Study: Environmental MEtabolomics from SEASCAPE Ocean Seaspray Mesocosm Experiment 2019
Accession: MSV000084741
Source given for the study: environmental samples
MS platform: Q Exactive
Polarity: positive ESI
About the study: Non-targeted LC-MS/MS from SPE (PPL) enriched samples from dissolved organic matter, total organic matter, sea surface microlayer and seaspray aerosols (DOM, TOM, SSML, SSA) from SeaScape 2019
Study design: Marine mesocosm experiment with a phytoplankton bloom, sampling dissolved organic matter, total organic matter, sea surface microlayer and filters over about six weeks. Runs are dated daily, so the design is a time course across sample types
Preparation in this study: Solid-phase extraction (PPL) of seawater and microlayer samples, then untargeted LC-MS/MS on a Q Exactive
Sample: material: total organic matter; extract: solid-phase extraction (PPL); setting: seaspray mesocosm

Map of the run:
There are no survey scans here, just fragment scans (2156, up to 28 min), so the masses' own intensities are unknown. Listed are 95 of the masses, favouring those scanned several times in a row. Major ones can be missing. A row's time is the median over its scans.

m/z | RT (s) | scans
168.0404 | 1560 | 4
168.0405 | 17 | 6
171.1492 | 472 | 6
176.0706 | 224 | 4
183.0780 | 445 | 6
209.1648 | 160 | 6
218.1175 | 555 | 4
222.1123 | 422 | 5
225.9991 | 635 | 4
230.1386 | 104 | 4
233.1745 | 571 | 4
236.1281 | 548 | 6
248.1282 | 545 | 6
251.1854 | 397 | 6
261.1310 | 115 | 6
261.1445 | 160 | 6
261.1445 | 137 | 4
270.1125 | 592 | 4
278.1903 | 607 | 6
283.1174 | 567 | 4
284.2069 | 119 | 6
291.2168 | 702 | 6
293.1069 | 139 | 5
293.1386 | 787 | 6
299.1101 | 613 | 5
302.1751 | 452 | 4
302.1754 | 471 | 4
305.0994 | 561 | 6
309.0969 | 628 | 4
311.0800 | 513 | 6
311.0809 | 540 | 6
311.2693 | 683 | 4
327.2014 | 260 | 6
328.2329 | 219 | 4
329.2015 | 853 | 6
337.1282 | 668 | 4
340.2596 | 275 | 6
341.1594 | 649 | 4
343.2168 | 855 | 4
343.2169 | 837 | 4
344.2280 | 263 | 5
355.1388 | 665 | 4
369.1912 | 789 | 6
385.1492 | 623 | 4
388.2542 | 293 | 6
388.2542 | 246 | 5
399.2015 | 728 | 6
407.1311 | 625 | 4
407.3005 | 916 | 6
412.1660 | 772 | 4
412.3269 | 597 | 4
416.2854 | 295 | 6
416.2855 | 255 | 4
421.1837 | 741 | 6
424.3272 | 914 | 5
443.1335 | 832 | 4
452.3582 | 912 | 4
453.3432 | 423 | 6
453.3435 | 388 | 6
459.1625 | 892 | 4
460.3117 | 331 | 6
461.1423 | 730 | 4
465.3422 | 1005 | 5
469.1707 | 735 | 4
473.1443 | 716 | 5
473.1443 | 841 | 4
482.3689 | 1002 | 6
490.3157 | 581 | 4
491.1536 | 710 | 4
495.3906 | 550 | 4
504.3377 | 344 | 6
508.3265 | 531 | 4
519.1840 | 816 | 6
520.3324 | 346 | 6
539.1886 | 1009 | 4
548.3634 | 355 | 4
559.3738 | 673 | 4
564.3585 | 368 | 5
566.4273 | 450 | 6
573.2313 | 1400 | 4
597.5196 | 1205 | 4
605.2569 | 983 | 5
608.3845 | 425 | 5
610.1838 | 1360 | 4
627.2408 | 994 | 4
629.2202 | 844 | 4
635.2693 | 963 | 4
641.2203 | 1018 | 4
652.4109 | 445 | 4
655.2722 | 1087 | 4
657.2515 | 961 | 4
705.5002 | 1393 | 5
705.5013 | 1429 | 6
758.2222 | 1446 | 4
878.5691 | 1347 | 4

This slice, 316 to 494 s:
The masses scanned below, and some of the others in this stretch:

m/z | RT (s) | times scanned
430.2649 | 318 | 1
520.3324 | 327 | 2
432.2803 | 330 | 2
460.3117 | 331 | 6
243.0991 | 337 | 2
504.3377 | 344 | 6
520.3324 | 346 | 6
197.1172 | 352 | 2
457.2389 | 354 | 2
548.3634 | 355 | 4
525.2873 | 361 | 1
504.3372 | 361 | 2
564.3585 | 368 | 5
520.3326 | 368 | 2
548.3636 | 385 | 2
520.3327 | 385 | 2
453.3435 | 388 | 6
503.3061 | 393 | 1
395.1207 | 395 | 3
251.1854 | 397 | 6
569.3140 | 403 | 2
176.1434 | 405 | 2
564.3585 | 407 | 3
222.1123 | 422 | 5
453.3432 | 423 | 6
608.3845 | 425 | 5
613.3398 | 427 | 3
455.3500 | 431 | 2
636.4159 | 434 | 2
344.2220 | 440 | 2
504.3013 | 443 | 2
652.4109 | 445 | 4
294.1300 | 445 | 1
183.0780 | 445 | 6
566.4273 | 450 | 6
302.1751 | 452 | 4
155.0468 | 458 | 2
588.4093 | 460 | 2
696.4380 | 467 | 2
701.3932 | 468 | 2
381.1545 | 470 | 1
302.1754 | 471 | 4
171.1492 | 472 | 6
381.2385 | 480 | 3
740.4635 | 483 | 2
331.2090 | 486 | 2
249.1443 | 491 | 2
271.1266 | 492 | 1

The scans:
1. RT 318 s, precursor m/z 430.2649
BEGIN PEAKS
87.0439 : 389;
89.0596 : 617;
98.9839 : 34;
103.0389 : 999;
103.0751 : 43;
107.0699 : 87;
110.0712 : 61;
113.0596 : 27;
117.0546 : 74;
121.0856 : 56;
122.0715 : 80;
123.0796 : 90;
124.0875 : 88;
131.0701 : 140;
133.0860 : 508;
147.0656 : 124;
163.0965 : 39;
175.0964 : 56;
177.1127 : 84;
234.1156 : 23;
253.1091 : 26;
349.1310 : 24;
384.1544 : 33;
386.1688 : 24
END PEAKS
[M+NH4]+ of C18H36O10; best candidate, uncertain: CCOC(=O)COCCOCCOCCOCCOCCOCCOCCO.
Possible structures for C18H36O10 [M+NH4]+ (probability): CCOC(=O)COCCOCCOCCOCCOCCOCCOCCO: 0.69 | COC(=O)CCOCCOCCOCCOCCOCCOCCOCCO: 0.05 | not listed: 0.26
Annotated peaks: m/z 177.1127 C8H17O4+ | m/z 175.0964 C8H15O4+ | m/z 147.0656 C6H11O4+ | m/z 133.0860 C6H13O3+ | m/z 131.0701 C6H11O3+ | m/z 123.0796 C8H11O+ | m/z 121.0856 C5H13O3+ | m/z 117.0546 C5H9O3+ | m/z 107.0699 C4H11O3+ | m/z 103.0751 C5H11O2+ | m/z 103.0389 C4H7O3+ | m/z 89.0596 C4H9O2+ | m/z 87.0439 C4H7O2+

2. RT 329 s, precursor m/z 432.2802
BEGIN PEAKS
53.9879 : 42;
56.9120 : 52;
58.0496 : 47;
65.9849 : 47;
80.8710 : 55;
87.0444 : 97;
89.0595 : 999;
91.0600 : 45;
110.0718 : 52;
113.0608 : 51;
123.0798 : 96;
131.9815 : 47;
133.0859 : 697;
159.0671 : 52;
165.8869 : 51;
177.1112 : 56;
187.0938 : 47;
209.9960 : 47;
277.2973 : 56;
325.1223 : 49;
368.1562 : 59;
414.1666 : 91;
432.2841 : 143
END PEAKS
Likely Nonaethylene glycol, OCCOCCOCCOCCOCCOCCOCCOCCOCCO (C18H38O10, [M+NH4]+). Likely class: Organooxygen compounds.
Possible structures for C18H38O10 [M+NH4]+ (probability): Nonaethylene glycol, OCCOCCOCCOCCOCCOCCOCCOCCOCCO: 0.82 | not listed: 0.18
Annotated peaks: m/z 432.2841 C18H42NO10+ (precursor) | m/z 177.1112 C8H17O4+ (*CCOCCOCCOCCO) | m/z 133.0859 C6H13O3+ (*CCOCCOCCO) | m/z 123.0798 C8H11O+ | m/z 89.0595 C4H9O2+ (*CCOCCO) | m/z 87.0444 C4H7O2+

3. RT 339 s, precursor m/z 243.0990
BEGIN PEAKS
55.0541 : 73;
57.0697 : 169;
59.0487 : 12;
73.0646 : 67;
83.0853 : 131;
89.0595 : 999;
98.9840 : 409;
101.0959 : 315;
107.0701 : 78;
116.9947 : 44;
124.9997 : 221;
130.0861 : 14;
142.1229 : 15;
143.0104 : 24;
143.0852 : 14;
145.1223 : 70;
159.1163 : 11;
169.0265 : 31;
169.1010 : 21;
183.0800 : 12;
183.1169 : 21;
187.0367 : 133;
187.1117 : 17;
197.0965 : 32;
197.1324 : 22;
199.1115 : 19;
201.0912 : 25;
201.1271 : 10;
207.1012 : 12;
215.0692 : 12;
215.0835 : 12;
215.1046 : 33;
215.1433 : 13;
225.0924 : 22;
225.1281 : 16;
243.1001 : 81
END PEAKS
[M+H]+ of C8H19O6P; best candidate, uncertain: 2-(2-butoxyethoxy)ethyl dihydrogen phosphate, CCCCOCCOCCOP(=O)(O)O.
Possible structures for C8H19O6P [M+H]+ (probability): 2-(2-butoxyethoxy)ethyl dihydrogen phosphate, CCCCOCCOCCOP(=O)(O)O: 0.68 | not listed: 0.32
Annotated peaks: m/z 243.1001 C8H20O6P+ (precursor) | m/z 187.0367 C4H12O6P+ (loss of C4H8) | m/z 145.1223 C8H17O2+ (loss of H3PO4) | m/z 124.9997 C2H6O4P+ | m/z 107.0701 C4H11O3+ | m/z 101.0959 C6H13O+ | m/z 98.9840 H4O4P+ | m/z 89.0595 C4H9O2+ | m/z 83.0853 C6H11+ | m/z 73.0646 C4H9O+ | m/z 57.0697 C4H9+ | m/z 55.0541 C4H7+

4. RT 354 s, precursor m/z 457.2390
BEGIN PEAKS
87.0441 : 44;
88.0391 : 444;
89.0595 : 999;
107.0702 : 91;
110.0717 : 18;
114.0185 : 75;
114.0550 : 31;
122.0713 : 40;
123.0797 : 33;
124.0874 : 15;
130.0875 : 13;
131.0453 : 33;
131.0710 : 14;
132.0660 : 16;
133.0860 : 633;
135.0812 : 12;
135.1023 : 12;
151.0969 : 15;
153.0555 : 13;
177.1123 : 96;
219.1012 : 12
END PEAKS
By mass alone: 133.0860 C6H13O3+, 114.0185 C4H4NO3+, 107.0702 C4H11O3+, 89.0595 C4H9O2+, 88.0391 C3H6NO2+. Candidate ion formulas, none certain: C18H37N2O11+ 0.46. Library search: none.

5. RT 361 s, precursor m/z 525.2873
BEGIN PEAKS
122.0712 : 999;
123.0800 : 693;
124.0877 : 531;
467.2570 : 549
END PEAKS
Composition C22H46NaO12+; not identified further. Another ion of the same compound would help confirm this.

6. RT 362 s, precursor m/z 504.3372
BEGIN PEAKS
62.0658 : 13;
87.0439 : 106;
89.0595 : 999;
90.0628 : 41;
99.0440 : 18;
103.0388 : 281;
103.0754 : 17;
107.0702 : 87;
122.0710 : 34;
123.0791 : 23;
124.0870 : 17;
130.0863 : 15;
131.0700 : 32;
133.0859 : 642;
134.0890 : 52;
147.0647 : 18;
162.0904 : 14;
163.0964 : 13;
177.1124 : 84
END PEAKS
C22H50NO11+; most likely C22H46O11 as [M+NH4]+. No structure assigned.
Possible structures for C22H46O11 [M+NH4]+ (probability): CCOCCOCCOCCOCCOCCOCCOCCOCCOCCOCCO: 0.10 | OCCOCCOCCOCCOCCCCOCCOCCOCCOCCOCCO: 0.07 | not listed: 0.83
Annotated peaks: m/z 177.1124 C8H17O4+ | m/z 133.0859 C6H13O3+ | m/z 107.0702 C4H11O3+ | m/z 103.0388 C4H7O3+ | m/z 89.0595 C4H9O2+ | m/z 87.0439 C4H7O2+

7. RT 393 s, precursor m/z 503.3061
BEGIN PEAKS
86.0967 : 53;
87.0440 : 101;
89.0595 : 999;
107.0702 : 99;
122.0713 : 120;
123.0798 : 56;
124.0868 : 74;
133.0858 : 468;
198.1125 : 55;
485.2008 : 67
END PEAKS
Likely undecaethylene glycol, OCCOCCOCCOCCOCCOCCOCCOCCOCCOCCOCCO (C22H46O12, [M+H]+). Likely class: Organooxygen compounds.
Possible structures for C22H46O12 [M+H]+ (probability): undecaethylene glycol, OCCOCCOCCOCCOCCOCCOCCOCCOCCOCCOCCO: 0.84 | not listed: 0.16
Annotated peaks: m/z 133.0858 C6H13O3+ (*CCOCCOCCO) | m/z 123.0798 C8H11O+ | m/z 107.0702 C4H11O3+ (*OCCOCCO) | m/z 89.0595 C4H9O2+ (*CCOCCO) | m/z 87.0440 C4H7O2+

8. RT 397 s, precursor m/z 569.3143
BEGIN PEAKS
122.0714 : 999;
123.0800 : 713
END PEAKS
Composition C24H50NaO13+; not identified further. Another ion of the same compound would help confirm this.

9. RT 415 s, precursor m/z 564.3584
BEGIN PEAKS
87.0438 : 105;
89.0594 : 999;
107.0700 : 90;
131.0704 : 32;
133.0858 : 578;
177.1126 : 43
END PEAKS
Formula C24H50O13, ion [M+NH4]+. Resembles dodecaethylene glycol (OCCOCCOCCOCCOCCOCCOCCOCCOCCOCCOCCOCCO) but not peak for peak; possibly an isomer.
Annotated peaks: m/z 177.1126 C8H17O4+ | m/z 133.0858 C6H13O3+ | m/z 131.0704 C6H11O3+ | m/z 89.0594 C4H9O2+ | m/z 87.0438 C4H7O2+

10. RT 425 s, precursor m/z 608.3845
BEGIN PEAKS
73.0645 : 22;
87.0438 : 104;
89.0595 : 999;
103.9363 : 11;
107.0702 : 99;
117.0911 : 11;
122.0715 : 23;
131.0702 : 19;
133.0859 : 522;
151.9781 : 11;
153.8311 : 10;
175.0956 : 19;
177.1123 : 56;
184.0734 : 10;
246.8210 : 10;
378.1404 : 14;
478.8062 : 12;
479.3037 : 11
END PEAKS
C26H54O14, [M+NH4]+: HO-PEG13-OH or an isomer (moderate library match). OCCOCCOCCOCCOCCOCCOCCOCCOCCOCCOCCOCCOCCO.
Annotated peaks: m/z 177.1123 C8H17O4+ | m/z 133.0859 C6H13O3+ | m/z 117.0911 C6H13O2+ | m/z 89.0595 C4H9O2+ | m/z 87.0438 C4H7O2+ | m/z 73.0645 C4H9O+

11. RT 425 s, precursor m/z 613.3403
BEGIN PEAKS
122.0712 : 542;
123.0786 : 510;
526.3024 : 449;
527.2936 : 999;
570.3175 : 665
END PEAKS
Comes out with scan 10, and the two masses fit one molecule, C26H54O14, as [M+NH4]+ there and [M+Na]+ here. So this ion is probably C26H54NaO14+.

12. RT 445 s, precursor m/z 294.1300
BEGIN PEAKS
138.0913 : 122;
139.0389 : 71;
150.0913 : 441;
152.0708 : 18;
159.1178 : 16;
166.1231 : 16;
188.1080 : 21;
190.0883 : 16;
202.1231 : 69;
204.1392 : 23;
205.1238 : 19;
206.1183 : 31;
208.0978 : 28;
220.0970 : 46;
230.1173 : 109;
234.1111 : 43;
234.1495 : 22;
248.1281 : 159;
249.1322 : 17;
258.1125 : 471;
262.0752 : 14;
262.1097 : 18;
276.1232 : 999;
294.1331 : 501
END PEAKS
By mass alone: 150.0913 C9H12NO+, 139.0389 C7H7O3+, 138.0913 C8H12NO+. No formula scored well. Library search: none.

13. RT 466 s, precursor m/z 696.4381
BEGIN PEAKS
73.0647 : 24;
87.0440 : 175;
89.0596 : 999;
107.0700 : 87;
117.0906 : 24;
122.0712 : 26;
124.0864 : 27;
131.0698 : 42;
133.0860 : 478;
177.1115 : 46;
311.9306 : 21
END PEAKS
Likely HO-PEG15-OH, OCCOCCOCCOCCOCCOCCOCCOCCOCCOCCOCCOCCOCCOCCOCCO (C30H62O16, [M+NH4]+). Likely class: Organooxygen compounds.
Possible structures for C30H62O16 [M+NH4]+ (probability): HO-PEG15-OH, OCCOCCOCCOCCOCCOCCOCCOCCOCCOCCOCCOCCOCCOCCOCCO: 0.89 | not listed: 0.11
Annotated peaks: m/z 177.1115 C8H17O4+ (*CCOCCOCCOCCO) | m/z 133.0860 C6H13O3+ (*CCOCCOCCO) | m/z 131.0698 C6H11O3+ | m/z 107.0700 C4H11O3+ (*OCCOCCO) | m/z 89.0596 C4H9O2+ (*CCOCCO) | m/z 87.0440 C4H7O2+

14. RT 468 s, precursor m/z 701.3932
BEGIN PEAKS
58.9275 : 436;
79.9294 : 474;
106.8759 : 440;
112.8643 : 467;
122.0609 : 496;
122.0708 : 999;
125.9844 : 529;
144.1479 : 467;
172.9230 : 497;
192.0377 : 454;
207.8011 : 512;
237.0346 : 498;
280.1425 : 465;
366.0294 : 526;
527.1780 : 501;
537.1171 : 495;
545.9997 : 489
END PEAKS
Elutes with scan 13, and the two masses fit one molecule, C30H62O16, as [M+NH4]+ there and [M+Na]+ here. The ion is then C30H62NaO16+.

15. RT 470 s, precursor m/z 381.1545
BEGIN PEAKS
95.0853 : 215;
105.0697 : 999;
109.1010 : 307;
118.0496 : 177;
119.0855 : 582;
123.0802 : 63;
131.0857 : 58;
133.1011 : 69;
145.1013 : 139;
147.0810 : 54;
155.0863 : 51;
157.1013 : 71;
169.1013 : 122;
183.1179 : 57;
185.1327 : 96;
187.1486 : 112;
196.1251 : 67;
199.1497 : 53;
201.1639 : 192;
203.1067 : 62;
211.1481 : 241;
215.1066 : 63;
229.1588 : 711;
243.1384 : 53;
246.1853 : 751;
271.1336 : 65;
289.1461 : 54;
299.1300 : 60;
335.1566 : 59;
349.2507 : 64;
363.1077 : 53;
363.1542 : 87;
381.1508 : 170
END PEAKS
C19H25O8+; most likely C19H24O8 as [M+H]+. No structure assigned.
Annotated peaks: m/z 381.1508 C19H25O8+ (precursor) | m/z 271.1336 C17H19O3+ | m/z 243.1384 C16H19O2+ | m/z 229.1588 C16H21O+ | m/z 215.1066 C14H15O2+ | m/z 211.1481 C16H19+ | m/z 203.1067 C13H15O2+ | m/z 201.1639 C15H21+ | m/z 187.1486 C14H19+ | m/z 185.1327 C14H17+ | m/z 169.1013 C13H13+ | m/z 157.1013 C12H13+ | m/z 155.0863 C12H11+ | m/z 147.0810 C10H11O+ | m/z 145.1013 C11H13+ | m/z 133.1011 C10H13+ | m/z 131.0857 C10H11+ | m/z 123.0802 C8H11O+ | m/z 119.0855 C9H11+ | m/z 109.1010 C8H13+ | m/z 105.0697 C8H9+ | m/z 95.0853 C7H11+

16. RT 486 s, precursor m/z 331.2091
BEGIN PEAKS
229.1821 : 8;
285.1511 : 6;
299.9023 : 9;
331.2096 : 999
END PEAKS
Composition C15H32NaO6+; not identified further. Another ion of the same compound would help confirm this.

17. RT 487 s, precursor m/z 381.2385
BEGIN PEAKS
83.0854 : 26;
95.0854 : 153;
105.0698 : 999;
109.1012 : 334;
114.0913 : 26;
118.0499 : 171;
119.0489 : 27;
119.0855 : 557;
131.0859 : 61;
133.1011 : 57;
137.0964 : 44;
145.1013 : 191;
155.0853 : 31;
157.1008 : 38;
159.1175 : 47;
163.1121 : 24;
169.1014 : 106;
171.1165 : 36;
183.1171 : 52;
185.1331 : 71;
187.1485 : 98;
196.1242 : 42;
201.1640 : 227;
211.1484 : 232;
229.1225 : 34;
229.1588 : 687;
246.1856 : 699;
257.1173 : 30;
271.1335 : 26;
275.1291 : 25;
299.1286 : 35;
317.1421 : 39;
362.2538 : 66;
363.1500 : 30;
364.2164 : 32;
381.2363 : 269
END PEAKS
Candidate ion formulas, none certain: C20H33N2O5+ 0.67. If right, neutral C20H32N2O5, [M+H]+. If C20H33N2O5+: fragments: 246.1856 C16H24NO+, 229.1588 C16H21O+, 201.1640 C15H21+, 187.1485 C14H19+, 185.1331 C14H17+, 183.1171 C14H15+, 169.1014 C13H13+, 159.1175 C12H15+, 145.1013 C11H13+, 137.0964 C9H13O+, 133.1011 C10H13+, 131.0859 C10H11+, 119.0855 C9H11+, 118.0499 C4H8NO3+, 109.1012 C8H13+, 105.0698 C8H9+, 95.0854 C7H11+. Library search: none.

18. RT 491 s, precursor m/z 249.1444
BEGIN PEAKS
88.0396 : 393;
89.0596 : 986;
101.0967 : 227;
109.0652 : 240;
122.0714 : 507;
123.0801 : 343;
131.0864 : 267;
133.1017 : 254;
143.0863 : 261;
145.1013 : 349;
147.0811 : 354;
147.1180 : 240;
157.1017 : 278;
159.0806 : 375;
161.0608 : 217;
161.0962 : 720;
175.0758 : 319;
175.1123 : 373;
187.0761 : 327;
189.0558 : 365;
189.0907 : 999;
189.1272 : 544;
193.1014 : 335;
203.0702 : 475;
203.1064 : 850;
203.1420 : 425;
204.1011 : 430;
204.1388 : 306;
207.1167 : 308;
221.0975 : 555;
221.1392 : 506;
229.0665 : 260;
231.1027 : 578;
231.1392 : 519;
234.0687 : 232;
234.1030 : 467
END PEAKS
Best ion formula, uncertain: C10H21N2O5+. A better scan would help confirm this.

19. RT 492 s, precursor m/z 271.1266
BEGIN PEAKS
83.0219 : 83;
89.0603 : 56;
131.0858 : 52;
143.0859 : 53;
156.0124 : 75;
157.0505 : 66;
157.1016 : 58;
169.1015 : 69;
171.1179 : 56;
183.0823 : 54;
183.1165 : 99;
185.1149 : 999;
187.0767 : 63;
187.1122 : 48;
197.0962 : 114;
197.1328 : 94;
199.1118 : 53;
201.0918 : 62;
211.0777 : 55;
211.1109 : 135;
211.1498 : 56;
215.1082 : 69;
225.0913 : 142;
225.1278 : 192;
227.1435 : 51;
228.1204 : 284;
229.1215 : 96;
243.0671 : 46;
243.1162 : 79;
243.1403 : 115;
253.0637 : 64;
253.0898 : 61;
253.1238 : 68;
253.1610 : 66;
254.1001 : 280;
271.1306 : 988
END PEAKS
Neutral losses: NH3 to 254.1001, HNCO to 228.1204. By mass alone: 169.1015 C13H13+, 143.0859 C11H11+, 131.0858 C10H11+. No formula scored well. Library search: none.

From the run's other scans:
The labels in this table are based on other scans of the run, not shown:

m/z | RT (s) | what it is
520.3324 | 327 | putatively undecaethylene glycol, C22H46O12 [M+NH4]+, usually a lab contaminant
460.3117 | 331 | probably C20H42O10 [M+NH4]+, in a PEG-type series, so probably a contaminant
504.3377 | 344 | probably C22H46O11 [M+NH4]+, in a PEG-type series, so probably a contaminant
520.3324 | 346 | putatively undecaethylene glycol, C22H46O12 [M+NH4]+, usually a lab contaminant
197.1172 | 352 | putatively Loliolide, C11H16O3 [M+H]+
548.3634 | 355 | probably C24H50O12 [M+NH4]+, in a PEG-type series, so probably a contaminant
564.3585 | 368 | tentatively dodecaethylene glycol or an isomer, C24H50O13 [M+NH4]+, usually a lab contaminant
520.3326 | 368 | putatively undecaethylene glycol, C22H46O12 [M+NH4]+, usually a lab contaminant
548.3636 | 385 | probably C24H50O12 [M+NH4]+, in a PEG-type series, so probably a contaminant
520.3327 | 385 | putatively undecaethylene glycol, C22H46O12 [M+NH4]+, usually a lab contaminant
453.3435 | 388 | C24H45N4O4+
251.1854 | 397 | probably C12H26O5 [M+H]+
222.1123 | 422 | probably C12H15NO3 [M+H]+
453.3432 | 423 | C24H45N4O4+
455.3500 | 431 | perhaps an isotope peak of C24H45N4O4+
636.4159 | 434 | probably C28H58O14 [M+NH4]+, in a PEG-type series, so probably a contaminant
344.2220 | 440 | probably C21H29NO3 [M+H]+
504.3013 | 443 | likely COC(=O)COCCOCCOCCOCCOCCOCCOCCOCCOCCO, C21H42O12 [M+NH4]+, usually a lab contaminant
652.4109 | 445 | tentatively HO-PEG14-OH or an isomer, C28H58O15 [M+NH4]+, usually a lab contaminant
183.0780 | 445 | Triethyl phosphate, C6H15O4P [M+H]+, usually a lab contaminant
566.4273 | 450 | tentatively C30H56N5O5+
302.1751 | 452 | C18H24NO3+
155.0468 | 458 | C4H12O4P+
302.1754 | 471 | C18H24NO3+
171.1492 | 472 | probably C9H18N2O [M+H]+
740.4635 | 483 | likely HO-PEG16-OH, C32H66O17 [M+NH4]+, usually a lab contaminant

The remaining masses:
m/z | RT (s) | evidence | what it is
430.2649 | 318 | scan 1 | tentatively CCOC(=O)COCCOCCOCCOCCOCCOCCOCCO, C18H36O10 [M+NH4]+, usually a lab contaminant
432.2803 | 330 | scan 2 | likely Nonaethylene glycol, C18H38O10 [M+NH4]+, usually a lab contaminant
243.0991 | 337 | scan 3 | tentatively 2-(2-butoxyethoxy)ethyl dihydrogen phosphate, C8H19O6P [M+H]+, usually a lab contaminant
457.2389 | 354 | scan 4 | unknown
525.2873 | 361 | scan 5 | probably C22H46NaO12+, in a PEG-type series, so probably a contaminant
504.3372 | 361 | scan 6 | probably C22H46O11 [M+NH4]+, in a PEG-type series, so probably a contaminant
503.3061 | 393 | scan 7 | likely undecaethylene glycol, C22H46O12 [M+H]+, usually a lab contaminant
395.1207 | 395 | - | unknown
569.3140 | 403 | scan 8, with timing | probably [M+Na]+ of the molecule that gives 564.3585 (tentatively dodecaethylene glycol or an isomer), usually a lab contaminant
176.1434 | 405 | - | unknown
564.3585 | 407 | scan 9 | tentatively dodecaethylene glycol or an isomer, C24H50O13 [M+NH4]+, usually a lab contaminant
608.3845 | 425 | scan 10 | tentatively HO-PEG13-OH or an isomer, C26H54O14 [M+NH4]+, usually a lab contaminant
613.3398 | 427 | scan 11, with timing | probably [M+Na]+ of the molecule that gives 608.3845 (tentatively HO-PEG13-OH or an isomer), usually a lab contaminant
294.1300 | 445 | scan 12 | unknown
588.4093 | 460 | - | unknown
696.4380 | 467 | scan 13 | likely HO-PEG15-OH, C30H62O16 [M+NH4]+, usually a lab contaminant
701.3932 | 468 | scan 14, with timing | probably [M+Na]+ of the molecule that gives 696.4380 (likely HO-PEG15-OH), usually a lab contaminant
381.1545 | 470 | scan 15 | probably C19H24O8 [M+H]+
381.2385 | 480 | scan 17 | unknown
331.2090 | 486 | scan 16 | probably C15H32NaO6+
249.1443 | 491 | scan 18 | tentatively C10H21N2O5+
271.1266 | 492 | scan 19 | unknown

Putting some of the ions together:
- At 407 s, 2 masses probably come from one molecule, tentatively dodecaethylene glycol or an isomer (C24H50O13), usually a lab contaminant: 564.3585 [M+NH4]+ and 569.3140 [M+Na]+.
- At 425 s, 2 masses probably come from one molecule, tentatively HO-PEG13-OH or an isomer (C26H54O14), usually a lab contaminant: 608.3845 [M+NH4]+ and 613.3398 [M+Na]+.
- At 467 s, 2 masses probably come from one molecule, likely HO-PEG15-OH (C30H62O16), usually a lab contaminant: 696.4380 [M+NH4]+ and 701.3932 [M+Na]+.